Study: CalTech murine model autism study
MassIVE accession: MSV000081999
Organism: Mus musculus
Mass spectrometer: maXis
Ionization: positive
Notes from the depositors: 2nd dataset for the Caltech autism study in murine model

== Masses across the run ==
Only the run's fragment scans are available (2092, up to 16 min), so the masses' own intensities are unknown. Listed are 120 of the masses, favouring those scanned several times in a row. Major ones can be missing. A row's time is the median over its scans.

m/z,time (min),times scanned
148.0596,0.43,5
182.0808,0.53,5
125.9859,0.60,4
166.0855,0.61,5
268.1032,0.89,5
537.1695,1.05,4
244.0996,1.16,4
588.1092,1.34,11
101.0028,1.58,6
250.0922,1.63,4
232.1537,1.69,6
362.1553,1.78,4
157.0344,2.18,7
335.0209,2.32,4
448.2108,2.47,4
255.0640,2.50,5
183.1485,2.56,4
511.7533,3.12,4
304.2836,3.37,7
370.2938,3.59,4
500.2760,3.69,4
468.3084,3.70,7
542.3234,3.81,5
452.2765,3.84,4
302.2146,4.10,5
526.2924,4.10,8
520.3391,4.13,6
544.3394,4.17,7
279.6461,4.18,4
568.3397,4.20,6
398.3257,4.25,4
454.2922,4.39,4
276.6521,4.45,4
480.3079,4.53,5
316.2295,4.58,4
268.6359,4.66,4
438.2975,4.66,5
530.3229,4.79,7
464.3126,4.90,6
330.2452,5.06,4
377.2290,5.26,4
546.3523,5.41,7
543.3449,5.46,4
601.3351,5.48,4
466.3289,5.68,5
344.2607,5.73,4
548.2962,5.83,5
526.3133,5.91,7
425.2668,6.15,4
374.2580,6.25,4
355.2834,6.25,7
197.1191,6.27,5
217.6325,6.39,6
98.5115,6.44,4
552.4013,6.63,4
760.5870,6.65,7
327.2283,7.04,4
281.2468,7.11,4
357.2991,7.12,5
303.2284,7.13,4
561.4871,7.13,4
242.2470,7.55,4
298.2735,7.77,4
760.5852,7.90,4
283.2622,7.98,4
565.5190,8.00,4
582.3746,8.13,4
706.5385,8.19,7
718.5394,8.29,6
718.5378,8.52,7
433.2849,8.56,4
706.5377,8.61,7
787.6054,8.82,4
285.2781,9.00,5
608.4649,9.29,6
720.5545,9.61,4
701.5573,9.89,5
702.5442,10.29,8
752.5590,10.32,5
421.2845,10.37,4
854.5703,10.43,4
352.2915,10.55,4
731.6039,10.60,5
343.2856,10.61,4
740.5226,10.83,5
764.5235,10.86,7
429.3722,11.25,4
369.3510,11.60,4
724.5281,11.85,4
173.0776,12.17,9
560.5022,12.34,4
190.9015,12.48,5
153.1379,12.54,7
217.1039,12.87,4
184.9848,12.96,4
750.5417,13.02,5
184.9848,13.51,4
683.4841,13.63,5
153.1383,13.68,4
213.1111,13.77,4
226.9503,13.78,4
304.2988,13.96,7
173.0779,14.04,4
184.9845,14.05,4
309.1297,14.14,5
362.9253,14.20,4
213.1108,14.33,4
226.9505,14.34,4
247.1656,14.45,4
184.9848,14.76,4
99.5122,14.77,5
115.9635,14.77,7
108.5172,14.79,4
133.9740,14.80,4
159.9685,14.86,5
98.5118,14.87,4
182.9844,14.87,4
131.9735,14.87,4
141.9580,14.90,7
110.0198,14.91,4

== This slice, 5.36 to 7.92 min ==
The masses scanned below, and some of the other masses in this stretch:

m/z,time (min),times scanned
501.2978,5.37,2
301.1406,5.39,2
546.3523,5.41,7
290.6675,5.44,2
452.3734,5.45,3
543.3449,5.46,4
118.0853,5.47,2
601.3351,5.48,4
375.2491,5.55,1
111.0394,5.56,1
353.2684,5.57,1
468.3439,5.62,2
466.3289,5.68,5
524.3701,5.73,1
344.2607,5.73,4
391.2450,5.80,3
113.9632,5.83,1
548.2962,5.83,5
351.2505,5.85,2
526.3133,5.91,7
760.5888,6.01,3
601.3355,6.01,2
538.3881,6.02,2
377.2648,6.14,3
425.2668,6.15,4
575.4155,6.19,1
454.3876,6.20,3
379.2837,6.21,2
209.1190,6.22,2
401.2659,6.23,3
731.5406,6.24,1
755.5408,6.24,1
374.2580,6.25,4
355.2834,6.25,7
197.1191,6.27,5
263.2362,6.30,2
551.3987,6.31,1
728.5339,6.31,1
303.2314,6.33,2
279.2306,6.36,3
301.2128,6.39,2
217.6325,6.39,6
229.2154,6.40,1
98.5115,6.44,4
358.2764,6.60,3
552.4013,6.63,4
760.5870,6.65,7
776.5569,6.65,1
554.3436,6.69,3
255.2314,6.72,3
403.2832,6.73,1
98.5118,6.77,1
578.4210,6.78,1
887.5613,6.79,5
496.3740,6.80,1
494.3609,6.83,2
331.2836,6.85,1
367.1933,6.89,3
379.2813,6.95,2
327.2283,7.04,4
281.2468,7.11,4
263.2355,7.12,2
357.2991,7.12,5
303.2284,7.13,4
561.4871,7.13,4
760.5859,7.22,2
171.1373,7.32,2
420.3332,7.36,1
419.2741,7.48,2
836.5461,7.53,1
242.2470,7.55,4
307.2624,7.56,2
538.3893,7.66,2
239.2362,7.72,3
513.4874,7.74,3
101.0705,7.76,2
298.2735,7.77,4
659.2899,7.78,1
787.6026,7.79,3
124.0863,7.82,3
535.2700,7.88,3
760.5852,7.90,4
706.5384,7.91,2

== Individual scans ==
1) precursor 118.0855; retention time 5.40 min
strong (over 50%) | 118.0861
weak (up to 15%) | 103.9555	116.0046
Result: Best ion formula, uncertain: C5H12NO2+. A better scan would help confirm this.

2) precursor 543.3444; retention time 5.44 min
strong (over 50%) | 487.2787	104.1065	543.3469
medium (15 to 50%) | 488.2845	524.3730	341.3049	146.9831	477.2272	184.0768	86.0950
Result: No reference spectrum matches. Formula: undetermined. Precursor loses C4H8 to 487.2787. By mass alone: 104.1065 C5H14NO+. Possible markers: 104.1065 (choline).

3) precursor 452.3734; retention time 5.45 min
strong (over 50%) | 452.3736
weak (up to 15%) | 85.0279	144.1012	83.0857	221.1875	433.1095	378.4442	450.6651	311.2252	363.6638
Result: Fragments are those of a acylcarnitine. Mass fits CAR 20:2, C27H49NO4, as [M+H]+. Double-bond position and branching are not determined.
Annotated peaks:
m/z 452.3736 C27H50NO4+ precursor
m/z 144.1012 C7H14NO2+
m/z 85.0279 C4H5O2+
m/z 83.0857 C6H11+

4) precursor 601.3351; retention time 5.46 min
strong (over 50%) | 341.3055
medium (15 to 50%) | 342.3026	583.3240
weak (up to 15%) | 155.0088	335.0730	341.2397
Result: The ion is C27H54O12P+. A better scan would help confirm this.

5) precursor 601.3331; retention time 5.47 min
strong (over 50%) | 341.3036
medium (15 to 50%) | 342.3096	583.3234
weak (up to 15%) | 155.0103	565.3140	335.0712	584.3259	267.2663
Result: Lipid LPI 18:0 (C27H53O12P, [M+H]+); chains and positions are not fixed. (p = 0.93).
Annotated peaks:
m/z 583.3234 C27H52O11P+
m/z 565.3140 C27H50O10P+
m/z 341.3036 C21H41O3+
m/z 335.0712 C9H20O11P+
m/z 267.2663 C18H35O+
m/z 155.0103 C3H8O5P+

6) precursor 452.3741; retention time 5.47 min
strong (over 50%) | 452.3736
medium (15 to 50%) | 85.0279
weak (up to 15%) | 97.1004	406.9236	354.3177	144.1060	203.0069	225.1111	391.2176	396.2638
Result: Best ion formula, uncertain: C27H50NO4+. (p = 0.57).
Annotated peaks:
m/z 452.3736 C27H50NO4+ precursor
m/z 225.1111 C12H17O4+
m/z 97.1004 C7H13+
m/z 85.0279 C4H5O2+

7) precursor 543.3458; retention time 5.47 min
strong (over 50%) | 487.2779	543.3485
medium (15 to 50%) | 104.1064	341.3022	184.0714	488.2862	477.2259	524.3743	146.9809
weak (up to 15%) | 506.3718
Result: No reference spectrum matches. Formula: undetermined. By mass alone: 104.1064 C5H14NO+. Possible markers: 104.1064 (choline).

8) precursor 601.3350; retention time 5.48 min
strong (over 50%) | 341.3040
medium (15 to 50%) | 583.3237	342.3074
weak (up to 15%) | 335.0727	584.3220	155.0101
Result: Lipid LPI 18:0 (C27H53O12P, [M+H]+); chains and positions are not fixed. (p = 0.94).
Annotated peaks:
m/z 583.3237 C27H52O11P+
m/z 341.3040 C21H41O3+
m/z 335.0727 C9H20O11P+
m/z 155.0101 C3H8O5P+

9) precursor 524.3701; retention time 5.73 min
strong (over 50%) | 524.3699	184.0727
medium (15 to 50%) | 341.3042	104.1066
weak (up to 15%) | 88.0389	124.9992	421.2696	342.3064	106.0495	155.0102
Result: lysophosphatidylcholine; LPC 18:0; C26H54NO7P; [M+H]+.
Annotated peaks:
m/z 524.3699 C26H55NO7P+ precursor
m/z 421.2696 C21H42O6P+
m/z 341.3042 C21H41O3+
m/z 184.0727 C5H15NO4P+
m/z 155.0102 C3H8O5P+
m/z 124.9992 C2H6O4P+
m/z 106.0495 C3H8NO3+
m/z 104.1066 C5H14NO+
m/z 88.0389 C3H6NO2+

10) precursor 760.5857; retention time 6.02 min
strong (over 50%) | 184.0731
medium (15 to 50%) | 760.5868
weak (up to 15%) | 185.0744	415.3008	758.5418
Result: PC 34:1, C42H82NO8P, [M+H]+; phosphatidylcholine by its class-specific fragments.
Annotated peaks:
m/z 760.5868 C42H83NO8P+ precursor
m/z 184.0731 C5H15NO4P+

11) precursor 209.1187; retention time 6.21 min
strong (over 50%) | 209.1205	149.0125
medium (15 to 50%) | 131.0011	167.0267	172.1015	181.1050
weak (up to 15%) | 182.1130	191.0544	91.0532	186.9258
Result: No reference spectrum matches. Formula: undetermined.

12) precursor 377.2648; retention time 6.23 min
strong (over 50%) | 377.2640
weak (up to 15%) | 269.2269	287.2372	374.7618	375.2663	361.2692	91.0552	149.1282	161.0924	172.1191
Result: Best ion formula, uncertain: C21H38NaO4+. This ion alone may not settle the call.

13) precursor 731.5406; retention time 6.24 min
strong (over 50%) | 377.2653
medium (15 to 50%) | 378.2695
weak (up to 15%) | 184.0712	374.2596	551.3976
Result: Best ion formula, uncertain: C42H76NaO8+. A better scan would help confirm this. (p = 0.89)

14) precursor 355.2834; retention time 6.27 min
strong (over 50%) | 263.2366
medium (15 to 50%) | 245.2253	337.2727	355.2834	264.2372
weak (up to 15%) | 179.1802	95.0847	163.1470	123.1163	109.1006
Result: Lipid MG 18:2 (C21H38O4, [M+H]+), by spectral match. Class: monoacylglycerol.
Annotated peaks:
m/z 355.2834 C21H39O4+ precursor
m/z 337.2727 C21H37O3+
m/z 263.2366 C18H31O+
m/z 245.2253 C18H29+
m/z 163.1470 C12H19+
m/z 123.1163 C9H15+
m/z 109.1006 C8H13+
m/z 95.0847 C7H11+

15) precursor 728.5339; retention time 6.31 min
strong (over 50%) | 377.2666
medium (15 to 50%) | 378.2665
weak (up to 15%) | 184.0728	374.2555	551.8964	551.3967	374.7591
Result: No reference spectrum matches. Formula candidates: C37H80NO8P2+, score 0.42.

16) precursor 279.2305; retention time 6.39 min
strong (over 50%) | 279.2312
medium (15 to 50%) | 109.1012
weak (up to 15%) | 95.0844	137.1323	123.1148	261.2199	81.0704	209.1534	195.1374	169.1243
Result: The ion is C18H31O2+. (p = 0.99).
Annotated peaks:
m/z 279.2312 C18H31O2+ precursor
m/z 261.2199 C18H29O+
m/z 209.1534 C13H21O2+
m/z 195.1374 C12H19O2+
m/z 137.1323 C10H17+
m/z 109.1012 C8H13+
m/z 95.0844 C7H11+
m/z 81.0704 C6H9+

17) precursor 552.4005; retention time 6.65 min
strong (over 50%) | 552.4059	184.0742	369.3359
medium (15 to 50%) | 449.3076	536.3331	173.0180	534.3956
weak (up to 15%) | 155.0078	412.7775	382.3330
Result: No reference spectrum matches. Formula: undetermined.

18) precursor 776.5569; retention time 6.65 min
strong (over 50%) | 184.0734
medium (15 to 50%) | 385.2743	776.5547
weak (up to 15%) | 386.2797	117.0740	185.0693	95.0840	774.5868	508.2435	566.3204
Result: The ion is C45H79NO7P+. (p = 0.92). Likely class: Glycerophospholipids.
Annotated peaks:
m/z 776.5547 C45H79NO7P+ precursor
m/z 566.3204 C30H49NO7P+
m/z 508.2435 C26H39NO7P+
m/z 184.0734 C5H15NO4P+

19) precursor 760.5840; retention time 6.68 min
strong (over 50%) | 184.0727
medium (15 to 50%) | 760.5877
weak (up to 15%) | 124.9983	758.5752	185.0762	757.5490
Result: Fragments are those of a phosphatidylcholine. Mass fits PC 34:1, C42H82NO8P, as [M+H]+.
Annotated peaks:
m/z 760.5877 C42H83NO8P+ precursor
m/z 184.0727 C5H15NO4P+
m/z 124.9983 C2H6O4P+

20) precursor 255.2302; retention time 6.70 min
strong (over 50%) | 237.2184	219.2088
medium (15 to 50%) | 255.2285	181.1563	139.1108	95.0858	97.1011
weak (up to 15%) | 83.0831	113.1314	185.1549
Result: The ion is C16H31O2+. A better scan would help confirm this.

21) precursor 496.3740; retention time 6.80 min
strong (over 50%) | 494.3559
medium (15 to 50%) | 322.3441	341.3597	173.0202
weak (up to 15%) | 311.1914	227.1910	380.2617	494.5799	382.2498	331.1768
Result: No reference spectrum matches. Formula candidates: C25H55NO6P+, score 0.16.

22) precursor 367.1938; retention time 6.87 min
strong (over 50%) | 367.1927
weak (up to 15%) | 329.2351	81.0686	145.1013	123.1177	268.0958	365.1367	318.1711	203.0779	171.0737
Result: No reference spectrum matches. Formula: undetermined. By mass alone: 145.1013 C11H13+.

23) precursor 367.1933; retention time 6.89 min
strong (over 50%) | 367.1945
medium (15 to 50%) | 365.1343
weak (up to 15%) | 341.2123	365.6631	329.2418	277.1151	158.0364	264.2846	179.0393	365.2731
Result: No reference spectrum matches. Formula: undetermined.

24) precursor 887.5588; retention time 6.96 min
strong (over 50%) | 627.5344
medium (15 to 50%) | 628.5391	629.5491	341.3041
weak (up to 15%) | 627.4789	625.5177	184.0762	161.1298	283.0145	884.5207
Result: C47H84O13P+; most likely C47H83O13P as [M+H]+. No structure assigned. (p = 0.93). Likely class: Glycerophospholipids.
Annotated peaks:
m/z 629.5491 C41H73O4+
m/z 627.5344 C41H71O4+
m/z 627.4789 C36H67O8+
m/z 625.5177 C41H69O4+
m/z 341.3041 C21H41O3+
m/z 283.0145 C15H8O4P+

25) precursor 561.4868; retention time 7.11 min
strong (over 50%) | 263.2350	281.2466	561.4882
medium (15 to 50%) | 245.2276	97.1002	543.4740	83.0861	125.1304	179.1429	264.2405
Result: The ion is C36H65O4+. (p = 1.00). Likely class: Fatty Acyls.
Annotated peaks:
m/z 561.4882 C36H65O4+ precursor
m/z 543.4740 C36H63O3+
m/z 281.2466 C18H33O2+
m/z 263.2350 C18H31O+
m/z 179.1429 C12H19O+
m/z 97.1002 C7H13+
m/z 83.0861 C6H11+

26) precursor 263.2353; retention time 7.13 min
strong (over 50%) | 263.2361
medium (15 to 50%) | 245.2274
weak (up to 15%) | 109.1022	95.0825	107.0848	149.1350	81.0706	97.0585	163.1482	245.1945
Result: Best ion formula, uncertain: C18H31O+. May be an in-source fragment.

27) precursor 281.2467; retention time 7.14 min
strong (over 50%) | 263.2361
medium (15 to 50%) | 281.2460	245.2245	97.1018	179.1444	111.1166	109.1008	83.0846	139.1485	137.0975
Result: The ion is C18H33O2+. (p = 1.00). Likely class: Fatty Acyls.
Annotated peaks:
m/z 281.2460 C18H33O2+ precursor
m/z 263.2361 C18H31O+
m/z 245.2245 C18H29+
m/z 139.1485 C10H19+
m/z 111.1166 C8H15+
m/z 109.1008 C8H13+
m/z 97.1018 C7H13+
m/z 83.0846 C6H11+

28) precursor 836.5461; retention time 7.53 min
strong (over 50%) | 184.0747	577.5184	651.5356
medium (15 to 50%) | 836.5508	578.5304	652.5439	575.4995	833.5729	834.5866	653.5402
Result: The ion is C46H79NO10P+. A better scan would help confirm this.

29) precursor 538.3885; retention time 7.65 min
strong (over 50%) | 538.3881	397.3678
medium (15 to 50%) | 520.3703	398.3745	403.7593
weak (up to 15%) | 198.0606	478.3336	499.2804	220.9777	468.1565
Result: [M+H]+ of LPE 22:0, C27H56NO7P (rule-based lipid annotation).
Annotated peaks:
m/z 538.3881 C27H57NO7P+ precursor
m/z 397.3678 C25H49O3+

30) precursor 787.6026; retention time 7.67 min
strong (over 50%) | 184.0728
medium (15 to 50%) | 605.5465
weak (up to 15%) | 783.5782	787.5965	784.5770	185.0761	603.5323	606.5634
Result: The ion is C44H85NO8P+. (p = 0.97) Likely class: Glycerophospholipids. The selected precursor is its M+1 isotope peak.

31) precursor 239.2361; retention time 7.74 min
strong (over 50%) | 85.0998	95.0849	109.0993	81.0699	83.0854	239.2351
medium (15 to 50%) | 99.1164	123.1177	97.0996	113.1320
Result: Tentatively Palmitic acid, CCCCCCCCCCCCCCCC(=O)O or a related isomer (C16H32O2, [M+H-H2O]+). (p = 0.59). Likely class: Fatty Acyls. A better scan would help confirm this.
Annotated peaks:
m/z 239.2351 C16H31O+ precursor
m/z 113.1320 C8H17+
m/z 99.1164 C7H15+
m/z 95.0849 C7H11+
m/z 85.0998 C6H13+
m/z 83.0854 C6H11+
m/z 81.0699 C6H9+

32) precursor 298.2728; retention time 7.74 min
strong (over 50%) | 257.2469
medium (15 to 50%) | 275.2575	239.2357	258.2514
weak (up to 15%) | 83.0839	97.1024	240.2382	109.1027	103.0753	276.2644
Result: The ion is C18H36NO2+. A better scan would help confirm this. (p = 0.92).
Annotated peaks:
m/z 257.2469 C16H33O2+
m/z 239.2357 C16H31O+
m/z 103.0753 C5H11O2+

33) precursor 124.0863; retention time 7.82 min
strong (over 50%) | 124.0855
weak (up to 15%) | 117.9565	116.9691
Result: Best ion formula, uncertain: C6H10N3+. A better scan would help confirm this.

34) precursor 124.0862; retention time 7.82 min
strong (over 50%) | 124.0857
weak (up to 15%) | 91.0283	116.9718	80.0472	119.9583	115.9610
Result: The ion is C6H10N3+. A better scan would help confirm this.

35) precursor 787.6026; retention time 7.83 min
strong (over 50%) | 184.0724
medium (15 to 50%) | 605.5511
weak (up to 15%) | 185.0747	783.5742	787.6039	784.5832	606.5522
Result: The ion is C44H85NO8P+. (p = 0.98) Likely class: Glycerophospholipids. The selected precursor is its M+1 isotope peak.

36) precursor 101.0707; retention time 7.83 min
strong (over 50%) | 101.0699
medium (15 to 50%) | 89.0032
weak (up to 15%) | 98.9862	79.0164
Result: Best ion formula, uncertain: C4H9N2O+.

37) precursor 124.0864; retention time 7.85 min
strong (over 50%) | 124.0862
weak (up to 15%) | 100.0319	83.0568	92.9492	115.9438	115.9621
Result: The ion is C6H10N3+. A better scan would help confirm this.

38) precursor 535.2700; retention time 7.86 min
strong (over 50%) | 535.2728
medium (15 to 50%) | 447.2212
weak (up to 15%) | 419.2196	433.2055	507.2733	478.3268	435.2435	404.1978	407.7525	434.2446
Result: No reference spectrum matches. Formula: undetermined. Precursor loses CO to 507.2733.

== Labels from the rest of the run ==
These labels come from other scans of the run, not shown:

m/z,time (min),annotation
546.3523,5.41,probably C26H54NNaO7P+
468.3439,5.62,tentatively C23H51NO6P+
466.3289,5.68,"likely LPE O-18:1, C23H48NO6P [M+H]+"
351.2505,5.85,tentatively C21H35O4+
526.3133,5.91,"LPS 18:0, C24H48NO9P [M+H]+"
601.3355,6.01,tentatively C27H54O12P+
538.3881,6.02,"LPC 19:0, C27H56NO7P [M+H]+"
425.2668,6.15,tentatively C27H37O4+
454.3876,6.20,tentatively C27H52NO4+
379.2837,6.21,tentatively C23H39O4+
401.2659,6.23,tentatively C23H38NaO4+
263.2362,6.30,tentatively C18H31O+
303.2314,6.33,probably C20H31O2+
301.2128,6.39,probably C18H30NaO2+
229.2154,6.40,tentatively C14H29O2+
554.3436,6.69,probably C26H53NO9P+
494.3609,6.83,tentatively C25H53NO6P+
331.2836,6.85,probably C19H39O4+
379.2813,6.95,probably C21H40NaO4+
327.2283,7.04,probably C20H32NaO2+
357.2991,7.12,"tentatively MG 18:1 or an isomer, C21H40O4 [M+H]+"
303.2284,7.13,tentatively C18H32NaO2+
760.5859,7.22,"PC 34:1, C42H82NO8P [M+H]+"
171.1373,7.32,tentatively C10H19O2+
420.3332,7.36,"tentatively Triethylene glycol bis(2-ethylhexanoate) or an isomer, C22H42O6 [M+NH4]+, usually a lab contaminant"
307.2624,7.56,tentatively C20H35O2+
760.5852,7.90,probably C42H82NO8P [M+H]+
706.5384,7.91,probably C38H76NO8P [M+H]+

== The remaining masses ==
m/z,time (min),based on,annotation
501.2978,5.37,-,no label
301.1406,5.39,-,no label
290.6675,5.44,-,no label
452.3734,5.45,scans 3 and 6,"CAR 20:2, C27H49NO4 [M+H]+"
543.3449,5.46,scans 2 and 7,no label
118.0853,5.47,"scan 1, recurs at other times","tentatively C5H12NO2+ (perhaps background, or a peak's tail)"
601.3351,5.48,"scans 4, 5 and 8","LPI 18:0, C27H53O12P [M+H]+"
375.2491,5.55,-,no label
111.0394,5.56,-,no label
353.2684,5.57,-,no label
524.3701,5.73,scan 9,"LPC 18:0, C26H54NO7P [M+H]+"
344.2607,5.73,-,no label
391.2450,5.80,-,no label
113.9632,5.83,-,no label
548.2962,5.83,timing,probably [M+Na]+ of the molecule that gives 526.3133 (LPS 18:0)
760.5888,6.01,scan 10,"PC 34:1, C42H82NO8P [M+H]+"
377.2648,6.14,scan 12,tentatively C21H38NaO4+
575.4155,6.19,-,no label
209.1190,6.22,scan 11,no label
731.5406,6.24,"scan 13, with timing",probably [2M+Na]+ of the molecule that gives 355.2834 (putatively MG 18:2)
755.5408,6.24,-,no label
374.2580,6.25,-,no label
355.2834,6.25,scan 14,"putatively MG 18:2, C21H38O4 [M+H]+"
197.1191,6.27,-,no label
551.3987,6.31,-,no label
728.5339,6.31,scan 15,no label
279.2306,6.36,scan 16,C18H31O2+
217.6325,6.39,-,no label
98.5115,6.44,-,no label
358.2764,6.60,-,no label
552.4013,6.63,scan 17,no label
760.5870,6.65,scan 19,"PC 34:1, C42H82NO8P [M+H]+"
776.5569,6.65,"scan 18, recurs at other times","C45H79NO7P+ (perhaps background, or a peak's tail)"
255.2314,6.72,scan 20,probably C16H31O2+
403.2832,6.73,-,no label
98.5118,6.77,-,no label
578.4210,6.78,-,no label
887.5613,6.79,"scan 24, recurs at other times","probably C47H83O13P [M+H]+ (perhaps background, or a peak's tail)"
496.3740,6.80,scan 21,no label
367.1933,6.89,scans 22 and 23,no label
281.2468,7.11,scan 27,C18H33O2+
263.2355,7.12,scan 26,tentatively C18H31O+
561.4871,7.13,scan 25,C36H65O4+
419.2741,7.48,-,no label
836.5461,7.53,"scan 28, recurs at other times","probably C46H79NO10P+ (perhaps background, or a peak's tail)"
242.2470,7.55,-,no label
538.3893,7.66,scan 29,"LPE 22:0, C27H56NO7P [M+H]+"
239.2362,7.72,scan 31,"tentatively Palmitic acid or an isomer, C16H32O2 [M+H-H2O]+"
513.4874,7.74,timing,probably [2M+H]+ of the molecule that gives 239.2362 (tentatively Palmitic acid or an isomer)
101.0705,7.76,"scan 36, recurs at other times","tentatively C4H9N2O+ (perhaps background, or a peak's tail)"
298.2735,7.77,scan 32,probably C18H36NO2+
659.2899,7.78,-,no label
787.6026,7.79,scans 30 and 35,perhaps an isotope peak of C44H85NO8P+
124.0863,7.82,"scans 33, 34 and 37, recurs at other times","tentatively C6H10N3+ (perhaps background, or a peak's tail)"
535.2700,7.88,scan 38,no label

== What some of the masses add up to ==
- At 5.91 min, 2 masses probably come from one molecule, LPS 18:0 (C24H48NO9P): 526.3133 [M+H]+ and 548.2962 [M+Na]+.
- At 6.25 min, 2 masses probably come from one molecule, putatively MG 18:2 (C21H38O4): 355.2834 [M+H]+ and 731.5406 [2M+Na]+.
- At 7.72 min, 2 masses probably come from one molecule, tentatively Palmitic acid or an isomer (C16H32O2): 239.2362 [M+H-H2O]+ and 513.4874 [2M+H]+.